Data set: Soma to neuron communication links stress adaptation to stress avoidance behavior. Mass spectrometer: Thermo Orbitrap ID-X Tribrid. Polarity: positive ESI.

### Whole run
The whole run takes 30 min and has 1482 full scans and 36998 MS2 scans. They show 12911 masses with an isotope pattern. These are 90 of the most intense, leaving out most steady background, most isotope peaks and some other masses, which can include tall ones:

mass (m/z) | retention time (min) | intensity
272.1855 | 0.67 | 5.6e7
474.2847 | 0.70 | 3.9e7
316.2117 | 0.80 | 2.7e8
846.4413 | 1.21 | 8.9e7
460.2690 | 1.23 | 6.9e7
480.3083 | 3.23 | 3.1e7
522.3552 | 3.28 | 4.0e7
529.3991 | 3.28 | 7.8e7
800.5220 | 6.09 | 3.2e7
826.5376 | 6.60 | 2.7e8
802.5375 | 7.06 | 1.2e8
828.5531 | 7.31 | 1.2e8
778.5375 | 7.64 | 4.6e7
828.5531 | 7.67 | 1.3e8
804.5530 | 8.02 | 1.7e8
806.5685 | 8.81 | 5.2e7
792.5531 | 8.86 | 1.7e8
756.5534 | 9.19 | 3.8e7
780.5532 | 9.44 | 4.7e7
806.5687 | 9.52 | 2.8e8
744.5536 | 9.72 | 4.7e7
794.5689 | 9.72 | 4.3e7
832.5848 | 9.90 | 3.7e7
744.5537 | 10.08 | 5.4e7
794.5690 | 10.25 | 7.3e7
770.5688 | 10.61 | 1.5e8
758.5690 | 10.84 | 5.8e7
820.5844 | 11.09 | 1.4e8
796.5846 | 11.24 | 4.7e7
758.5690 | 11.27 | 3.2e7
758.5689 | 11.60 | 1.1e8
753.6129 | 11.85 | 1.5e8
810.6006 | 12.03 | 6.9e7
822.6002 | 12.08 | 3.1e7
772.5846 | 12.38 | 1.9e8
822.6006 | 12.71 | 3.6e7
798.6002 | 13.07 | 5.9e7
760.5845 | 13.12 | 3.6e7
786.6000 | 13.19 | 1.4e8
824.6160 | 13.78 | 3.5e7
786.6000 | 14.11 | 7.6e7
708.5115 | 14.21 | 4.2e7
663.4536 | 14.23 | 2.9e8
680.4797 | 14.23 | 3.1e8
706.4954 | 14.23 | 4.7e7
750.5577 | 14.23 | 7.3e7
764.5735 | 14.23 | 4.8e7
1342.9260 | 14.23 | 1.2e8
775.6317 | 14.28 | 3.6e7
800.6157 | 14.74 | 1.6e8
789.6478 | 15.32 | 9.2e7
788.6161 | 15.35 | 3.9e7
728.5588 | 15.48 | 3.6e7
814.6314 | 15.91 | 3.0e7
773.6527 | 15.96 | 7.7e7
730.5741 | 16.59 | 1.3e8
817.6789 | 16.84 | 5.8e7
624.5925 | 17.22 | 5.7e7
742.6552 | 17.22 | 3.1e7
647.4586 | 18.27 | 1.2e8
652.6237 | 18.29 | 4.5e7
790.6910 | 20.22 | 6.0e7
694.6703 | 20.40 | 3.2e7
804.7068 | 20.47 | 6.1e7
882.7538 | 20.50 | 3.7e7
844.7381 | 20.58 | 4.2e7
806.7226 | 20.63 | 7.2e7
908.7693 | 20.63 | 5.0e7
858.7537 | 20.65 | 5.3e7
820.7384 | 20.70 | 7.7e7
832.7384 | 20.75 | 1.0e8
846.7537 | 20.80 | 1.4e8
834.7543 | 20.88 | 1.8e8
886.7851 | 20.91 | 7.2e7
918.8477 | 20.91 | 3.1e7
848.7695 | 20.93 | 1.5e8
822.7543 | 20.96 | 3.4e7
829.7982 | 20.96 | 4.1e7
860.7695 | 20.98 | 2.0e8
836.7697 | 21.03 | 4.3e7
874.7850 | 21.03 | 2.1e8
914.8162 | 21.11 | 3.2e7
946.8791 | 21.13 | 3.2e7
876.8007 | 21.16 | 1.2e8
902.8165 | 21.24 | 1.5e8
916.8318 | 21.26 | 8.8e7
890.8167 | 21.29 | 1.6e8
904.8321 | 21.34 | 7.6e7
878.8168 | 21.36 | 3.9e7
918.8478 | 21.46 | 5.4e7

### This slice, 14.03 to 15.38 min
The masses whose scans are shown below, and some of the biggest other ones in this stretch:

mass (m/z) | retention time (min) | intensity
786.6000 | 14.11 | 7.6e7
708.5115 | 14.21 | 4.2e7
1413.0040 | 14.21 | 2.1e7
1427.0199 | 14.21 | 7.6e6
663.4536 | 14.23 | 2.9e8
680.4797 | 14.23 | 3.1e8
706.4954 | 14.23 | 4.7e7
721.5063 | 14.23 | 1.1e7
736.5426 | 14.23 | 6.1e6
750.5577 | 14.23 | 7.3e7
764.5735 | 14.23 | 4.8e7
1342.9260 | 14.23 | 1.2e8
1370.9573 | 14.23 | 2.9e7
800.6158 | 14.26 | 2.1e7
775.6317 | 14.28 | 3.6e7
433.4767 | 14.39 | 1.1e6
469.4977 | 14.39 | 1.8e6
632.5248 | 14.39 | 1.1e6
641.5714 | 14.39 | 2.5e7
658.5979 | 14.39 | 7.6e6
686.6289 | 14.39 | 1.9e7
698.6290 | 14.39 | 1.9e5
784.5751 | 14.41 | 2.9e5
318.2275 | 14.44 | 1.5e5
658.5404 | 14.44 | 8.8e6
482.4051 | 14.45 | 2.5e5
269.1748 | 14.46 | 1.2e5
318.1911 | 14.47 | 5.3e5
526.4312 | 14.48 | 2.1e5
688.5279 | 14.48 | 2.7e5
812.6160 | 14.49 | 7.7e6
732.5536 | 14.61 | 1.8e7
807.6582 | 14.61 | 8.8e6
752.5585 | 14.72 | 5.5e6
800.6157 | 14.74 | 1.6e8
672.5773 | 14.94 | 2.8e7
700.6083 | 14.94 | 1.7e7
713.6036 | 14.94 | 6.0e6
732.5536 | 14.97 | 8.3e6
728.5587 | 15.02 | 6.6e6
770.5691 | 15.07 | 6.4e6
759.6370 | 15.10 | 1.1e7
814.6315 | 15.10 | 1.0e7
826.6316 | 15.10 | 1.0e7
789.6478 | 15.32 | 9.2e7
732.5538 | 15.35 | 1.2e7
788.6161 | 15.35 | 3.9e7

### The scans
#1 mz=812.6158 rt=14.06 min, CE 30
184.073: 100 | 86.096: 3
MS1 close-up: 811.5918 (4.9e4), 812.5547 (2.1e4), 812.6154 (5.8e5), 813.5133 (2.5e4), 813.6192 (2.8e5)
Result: [M+H]+ of PC 38:3, C46H86NO8P. Estimated probability 0.96.
Fragment ions: 184.073 = C5H15NO4P+

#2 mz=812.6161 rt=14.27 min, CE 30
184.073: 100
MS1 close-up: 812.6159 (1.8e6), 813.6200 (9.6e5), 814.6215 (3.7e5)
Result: [M+H]+ of PC 38:3, C46H86NO8P. Estimated probability 0.96.
Fragment ions: 184.073 = C5H15NO4P+

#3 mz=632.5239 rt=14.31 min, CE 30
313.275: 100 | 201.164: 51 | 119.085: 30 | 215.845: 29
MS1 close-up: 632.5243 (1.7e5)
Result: Composition C39H70NO5+; not identified further. Estimated probability 0.95. Class: Glycerolipids.
Fragment ions: 119.085 = C9H11+; 201.164 = C15H21+; 313.275 = C22H35N+•

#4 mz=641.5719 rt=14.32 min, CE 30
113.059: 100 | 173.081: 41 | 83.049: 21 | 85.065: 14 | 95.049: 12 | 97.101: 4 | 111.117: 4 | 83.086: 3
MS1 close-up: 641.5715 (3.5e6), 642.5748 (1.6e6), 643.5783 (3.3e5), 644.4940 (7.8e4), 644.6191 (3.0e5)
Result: Best ion formula, uncertain: C39H77O6+. Estimated probability 0.61.
Fragment ions: 83.049 = C5H7O+; 85.065 = C5H9O+; 95.049 = C6H7O+; 97.101 = C7H13+; 113.059 = C6H9O2+; 173.081 = C8H13O4+

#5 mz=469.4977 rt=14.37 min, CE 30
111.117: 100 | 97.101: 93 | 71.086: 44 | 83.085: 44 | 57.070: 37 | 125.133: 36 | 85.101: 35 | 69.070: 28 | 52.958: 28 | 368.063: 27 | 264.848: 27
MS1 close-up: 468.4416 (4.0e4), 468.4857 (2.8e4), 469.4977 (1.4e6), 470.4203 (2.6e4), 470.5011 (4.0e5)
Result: C31H65O2+; most likely C31H64O2 as [M+H]+. No structure assigned. Estimated probability 0.83. Class: Fatty Acyls.
Fragment ions: 57.070 = C4H9+; 69.070 = C5H9+; 71.086 = C5H11+; 83.085 = C6H11+; 85.101 = C6H13+; 97.101 = C7H13+; 111.117 = C8H15+
Candidates for C31H64O2 [M+H]+, with the chance of each: hentriacontane-1,16-diol, CCCCCCCCCCCCCCCC(O)CCCCCCCCCCCCCCCO, p=0.08; OCCCCCCCCCCCCCCCCCCCCCCCCCCCCCCCO (in silico), p=0.07; something else, p=0.85

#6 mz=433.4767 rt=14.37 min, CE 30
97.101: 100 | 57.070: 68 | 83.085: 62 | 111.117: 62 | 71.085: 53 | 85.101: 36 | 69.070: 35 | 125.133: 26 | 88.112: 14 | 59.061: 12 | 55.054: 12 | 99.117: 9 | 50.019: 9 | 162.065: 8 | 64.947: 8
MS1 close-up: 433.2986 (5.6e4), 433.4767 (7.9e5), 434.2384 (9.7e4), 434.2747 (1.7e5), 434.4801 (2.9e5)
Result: Appears at about the same time as scan 5, and the two masses fit one molecule, C31H64O2, as [M+H]+ there and [M+H-2H2O]+ here. So this ion is probably C31H61+.
Fragment ions: 55.054 = C4H7+; 57.070 = C4H9+; 69.070 = C5H9+; 71.085 = C5H11+; 83.085 = C6H11+; 85.101 = C6H13+; 97.101 = C7H13+; 99.117 = C7H15+; 111.117 = C8H15+; 125.133 = C9H17+

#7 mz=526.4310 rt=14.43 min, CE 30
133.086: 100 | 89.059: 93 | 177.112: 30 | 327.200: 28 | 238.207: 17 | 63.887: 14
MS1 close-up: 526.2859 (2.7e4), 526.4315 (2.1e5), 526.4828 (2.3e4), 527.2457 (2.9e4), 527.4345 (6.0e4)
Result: C27H60NO8+; most likely C27H56O8 as [M+NH4]+. No structure assigned. Estimated probability 0.97.
Candidates for C27H56O8 [M+NH4]+, with the chance of each: CCCCCCCCCCCCCOCCOCCOCCOCCOCCOCCOCCO, p=0.19; CCCCCCCCCCCC(C)OCCOCCOCCOCCOCCOCCOCCO (in silico), p=0.10; something else, p=0.71

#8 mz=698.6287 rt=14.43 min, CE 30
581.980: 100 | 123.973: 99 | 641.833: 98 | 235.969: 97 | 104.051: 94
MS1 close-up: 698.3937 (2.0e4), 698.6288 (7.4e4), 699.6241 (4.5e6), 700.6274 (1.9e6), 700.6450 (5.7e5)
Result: Reads as inorganic or metal-containing ion. Estimated probability 0.65.

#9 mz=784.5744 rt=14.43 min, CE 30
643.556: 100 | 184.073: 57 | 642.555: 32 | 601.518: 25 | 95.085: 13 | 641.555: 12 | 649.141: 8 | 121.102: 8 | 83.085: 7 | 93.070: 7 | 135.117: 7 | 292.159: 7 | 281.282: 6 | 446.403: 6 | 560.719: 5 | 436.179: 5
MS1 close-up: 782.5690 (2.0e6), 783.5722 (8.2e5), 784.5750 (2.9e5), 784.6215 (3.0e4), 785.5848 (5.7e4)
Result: Small ions: 135.117 C10H15+, 95.085 C7H11+, 83.085 C6H11+. Formula: undetermined. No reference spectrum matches.

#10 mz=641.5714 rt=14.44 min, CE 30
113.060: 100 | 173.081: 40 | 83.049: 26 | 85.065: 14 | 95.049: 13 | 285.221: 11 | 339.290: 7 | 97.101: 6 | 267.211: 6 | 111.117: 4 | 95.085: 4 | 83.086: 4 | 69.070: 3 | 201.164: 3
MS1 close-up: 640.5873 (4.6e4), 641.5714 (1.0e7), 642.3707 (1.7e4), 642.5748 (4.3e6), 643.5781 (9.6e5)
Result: Best ion formula, uncertain: C39H77O6+. Estimated probability 0.61.
Fragment ions: 83.049 = C5H7O+; 85.065 = C5H9O+; 95.049 = C6H7O+; 97.101 = C7H13+; 111.117 = C8H15+; 113.060 = C6H9O2+; 173.081 = C8H13O4+; 267.211 = C20H27+; 285.221 = C20H29O+; 339.290 = C21H39O3+

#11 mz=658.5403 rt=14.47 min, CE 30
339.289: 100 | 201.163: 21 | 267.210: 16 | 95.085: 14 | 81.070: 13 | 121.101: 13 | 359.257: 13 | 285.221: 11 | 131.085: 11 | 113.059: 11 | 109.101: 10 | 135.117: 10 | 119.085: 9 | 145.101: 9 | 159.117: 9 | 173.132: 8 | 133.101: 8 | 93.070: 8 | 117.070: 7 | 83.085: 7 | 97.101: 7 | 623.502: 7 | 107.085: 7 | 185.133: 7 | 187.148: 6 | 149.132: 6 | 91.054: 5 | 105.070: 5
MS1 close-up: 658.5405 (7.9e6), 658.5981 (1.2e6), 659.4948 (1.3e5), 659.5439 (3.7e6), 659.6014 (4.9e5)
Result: [M+NH4]+ of DG 18:1_20:5, C41H68O5 (rule-based lipid annotation).
Fragment ions: 81.070 = C6H9+; 83.085 = C6H11+; 91.054 = C7H7+; 93.070 = C7H9+; 95.085 = C7H11+; 97.101 = C7H13+; 105.070 = C8H9+; 107.085 = C8H11+; 109.101 = C8H13+; 113.059 = C6H9O2+; 117.070 = C9H9+; 119.085 = C9H11+; 121.101 = C9H13+; 131.085 = C10H11+; 133.101 = C10H13+; 135.117 = C10H15+; 145.101 = C11H13+; 149.132 = C11H17+; 159.117 = C12H15+; 173.132 = C13H17+; 185.133 = C14H17+; 187.148 = C14H19+; 201.163 = C15H21+; 267.210 = C20H27+; 285.221 = C20H29O+; 339.289 = C21H39O3+; 359.257 = C23H35O3+; 623.502 = C41H67O4+

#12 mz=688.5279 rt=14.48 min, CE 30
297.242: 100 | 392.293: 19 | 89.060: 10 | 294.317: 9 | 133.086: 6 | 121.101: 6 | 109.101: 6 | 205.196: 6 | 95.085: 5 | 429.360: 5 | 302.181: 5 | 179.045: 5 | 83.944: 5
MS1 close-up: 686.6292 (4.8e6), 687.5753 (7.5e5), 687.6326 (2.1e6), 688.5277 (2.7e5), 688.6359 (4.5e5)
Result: Composition C38H75NO7P+; not identified further. Estimated probability 0.94.
Fragment ions: 95.085 = C7H11+; 109.101 = C8H13+; 121.101 = C9H13+; 297.242 = C18H33O3+

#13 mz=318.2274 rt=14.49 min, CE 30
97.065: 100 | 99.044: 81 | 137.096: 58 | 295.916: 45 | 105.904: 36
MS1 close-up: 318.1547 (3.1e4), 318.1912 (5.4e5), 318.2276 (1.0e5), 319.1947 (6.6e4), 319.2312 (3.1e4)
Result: Best ion formula, uncertain: C16H32NO5+. Estimated probability 0.58. The spectrum may be mixed.
Fragment ions: 97.065 = C6H9O+; 99.044 = C5H7O2+; 137.096 = C9H13O+

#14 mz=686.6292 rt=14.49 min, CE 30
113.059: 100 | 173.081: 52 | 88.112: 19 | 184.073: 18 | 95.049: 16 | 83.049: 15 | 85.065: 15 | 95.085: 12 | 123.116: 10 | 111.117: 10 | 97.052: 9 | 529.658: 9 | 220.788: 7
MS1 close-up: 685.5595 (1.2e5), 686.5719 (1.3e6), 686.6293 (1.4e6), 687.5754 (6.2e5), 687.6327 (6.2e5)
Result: Formula only (level 4): ion C41H84NO6+; adduct uncertain.
Fragment ions: 83.049 = C5H7O+; 85.065 = C5H9O+; 95.049 = C6H7O+; 95.085 = C7H11+; 111.117 = C8H15+; 113.059 = C6H9O2+; 123.116 = C9H15+; 173.081 = C8H13O4+

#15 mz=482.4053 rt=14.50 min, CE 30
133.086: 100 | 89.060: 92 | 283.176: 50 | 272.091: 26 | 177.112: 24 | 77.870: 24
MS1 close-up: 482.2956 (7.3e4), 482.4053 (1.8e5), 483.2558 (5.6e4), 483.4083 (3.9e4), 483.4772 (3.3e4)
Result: C25H56NO7+; most likely C25H52O7 as [M+NH4]+. No structure assigned. Estimated probability 0.92.
Fragment ions: 283.176 = C12H27O7+
Candidates for C25H52O7 [M+NH4]+, with the chance of each: CCCCCCCCCCCCCOCCOCCOCCOCCOCCOCCO, p=0.28; CCCCCCCCCCCC(C)OCCOCCOCCOCCOCCOCCO (in silico), p=0.06; something else, p=0.66

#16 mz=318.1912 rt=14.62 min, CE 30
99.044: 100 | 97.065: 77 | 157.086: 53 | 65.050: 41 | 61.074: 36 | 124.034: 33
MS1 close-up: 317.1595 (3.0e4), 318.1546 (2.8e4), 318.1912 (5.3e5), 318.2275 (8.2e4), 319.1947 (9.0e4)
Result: Best ion formula, uncertain: C15H28NO6+. A better scan would help confirm this. Estimated probability 0.74.
Fragment ions: 97.065 = C6H9O+; 99.044 = C5H7O2+; 157.086 = C8H13O3+

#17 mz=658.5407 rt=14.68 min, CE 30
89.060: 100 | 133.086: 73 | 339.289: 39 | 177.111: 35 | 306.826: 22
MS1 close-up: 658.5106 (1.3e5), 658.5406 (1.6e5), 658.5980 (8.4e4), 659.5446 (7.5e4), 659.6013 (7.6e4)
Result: C41H72NO5+; most likely C41H68O5 as [M+NH4]+. No structure assigned. Estimated probability 0.84. The spectrum may be mixed.
Fragment ions: 339.289 = C21H39O3+

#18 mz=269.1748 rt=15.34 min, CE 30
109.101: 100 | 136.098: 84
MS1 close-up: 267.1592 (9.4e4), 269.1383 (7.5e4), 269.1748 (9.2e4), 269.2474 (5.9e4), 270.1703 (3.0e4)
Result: Best ion formula, uncertain: C15H25O4+. This ion alone may not settle the call. Estimated probability 0.79. The spectrum may be mixed.
Fragment ions: 109.101 = C8H13+

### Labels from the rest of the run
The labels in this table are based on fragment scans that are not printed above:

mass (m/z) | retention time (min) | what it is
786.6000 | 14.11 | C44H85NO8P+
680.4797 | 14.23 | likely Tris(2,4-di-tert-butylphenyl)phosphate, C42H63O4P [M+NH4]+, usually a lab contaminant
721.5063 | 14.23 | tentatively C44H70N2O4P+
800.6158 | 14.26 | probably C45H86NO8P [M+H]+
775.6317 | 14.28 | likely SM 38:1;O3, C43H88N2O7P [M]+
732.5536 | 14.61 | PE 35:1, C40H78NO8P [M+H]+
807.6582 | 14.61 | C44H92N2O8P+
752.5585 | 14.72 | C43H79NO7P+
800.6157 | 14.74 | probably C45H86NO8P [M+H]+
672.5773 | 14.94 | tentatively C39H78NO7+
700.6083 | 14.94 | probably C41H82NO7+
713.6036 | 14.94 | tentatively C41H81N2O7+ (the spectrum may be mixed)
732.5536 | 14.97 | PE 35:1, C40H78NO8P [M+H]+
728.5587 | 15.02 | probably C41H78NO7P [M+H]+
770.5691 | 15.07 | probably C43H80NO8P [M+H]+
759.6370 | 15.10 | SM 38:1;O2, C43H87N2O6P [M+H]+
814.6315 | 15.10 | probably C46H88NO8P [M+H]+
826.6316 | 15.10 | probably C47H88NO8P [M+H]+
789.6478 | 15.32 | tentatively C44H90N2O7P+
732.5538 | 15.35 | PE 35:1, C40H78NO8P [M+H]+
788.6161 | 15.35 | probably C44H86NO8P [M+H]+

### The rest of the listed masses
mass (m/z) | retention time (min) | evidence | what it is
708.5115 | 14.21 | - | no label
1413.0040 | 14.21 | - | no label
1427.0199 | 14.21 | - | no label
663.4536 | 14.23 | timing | probably [M+H]+ of the molecule that gives 680.4797 (likely Tris(2,4-di-tert-butylphenyl)phosphate), usually a lab contaminant
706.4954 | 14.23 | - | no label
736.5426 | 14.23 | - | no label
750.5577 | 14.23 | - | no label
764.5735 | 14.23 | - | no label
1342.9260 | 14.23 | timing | probably [2M+NH4]+ of the molecule that gives 680.4797 (likely Tris(2,4-di-tert-butylphenyl)phosphate), usually a lab contaminant
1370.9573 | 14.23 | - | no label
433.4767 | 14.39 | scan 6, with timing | probably [M+H-2H2O]+ of the molecule that gives 469.4977 (C31H64O2)
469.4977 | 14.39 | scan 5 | probably C31H64O2 [M+H]+
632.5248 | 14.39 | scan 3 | C39H70NO5+
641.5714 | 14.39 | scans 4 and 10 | tentatively C39H77O6+
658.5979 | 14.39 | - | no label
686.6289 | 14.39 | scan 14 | C41H84NO6+
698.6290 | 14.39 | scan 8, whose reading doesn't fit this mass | no label
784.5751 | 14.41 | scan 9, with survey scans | probably an isotope peak of 782.5691
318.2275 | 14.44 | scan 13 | tentatively C16H32NO5+ (the spectrum may be mixed)
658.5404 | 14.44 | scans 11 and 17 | DG 18:1_20:5, C41H68O5 [M+NH4]+
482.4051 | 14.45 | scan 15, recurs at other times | probably C25H52O7 [M+NH4]+ (perhaps background, or a peak's tail)
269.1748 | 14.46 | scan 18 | tentatively C15H25O4+ (the spectrum may be mixed)
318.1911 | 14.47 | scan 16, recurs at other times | tentatively C15H28NO6+ (perhaps background, or a peak's tail)
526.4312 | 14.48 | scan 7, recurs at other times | probably C27H56O8 [M+NH4]+ (perhaps background, or a peak's tail)
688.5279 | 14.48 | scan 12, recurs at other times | C38H75NO7P+ (perhaps background, or a peak's tail)
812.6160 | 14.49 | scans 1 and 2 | PC 38:3, C46H86NO8P [M+H]+

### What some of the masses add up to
- At 14.23 min, 3 masses probably come from one molecule, likely Tris(2,4-di-tert-butylphenyl)phosphate (C42H63O4P), usually a lab contaminant: 680.4797 [M+NH4]+, 663.4536 [M+H]+ and 1342.9260 [2M+NH4]+.
- At 14.39 min, 2 masses probably come from one molecule, C31H64O2: 469.4977 [M+H]+ and 433.4767 [M+H-2H2O]+.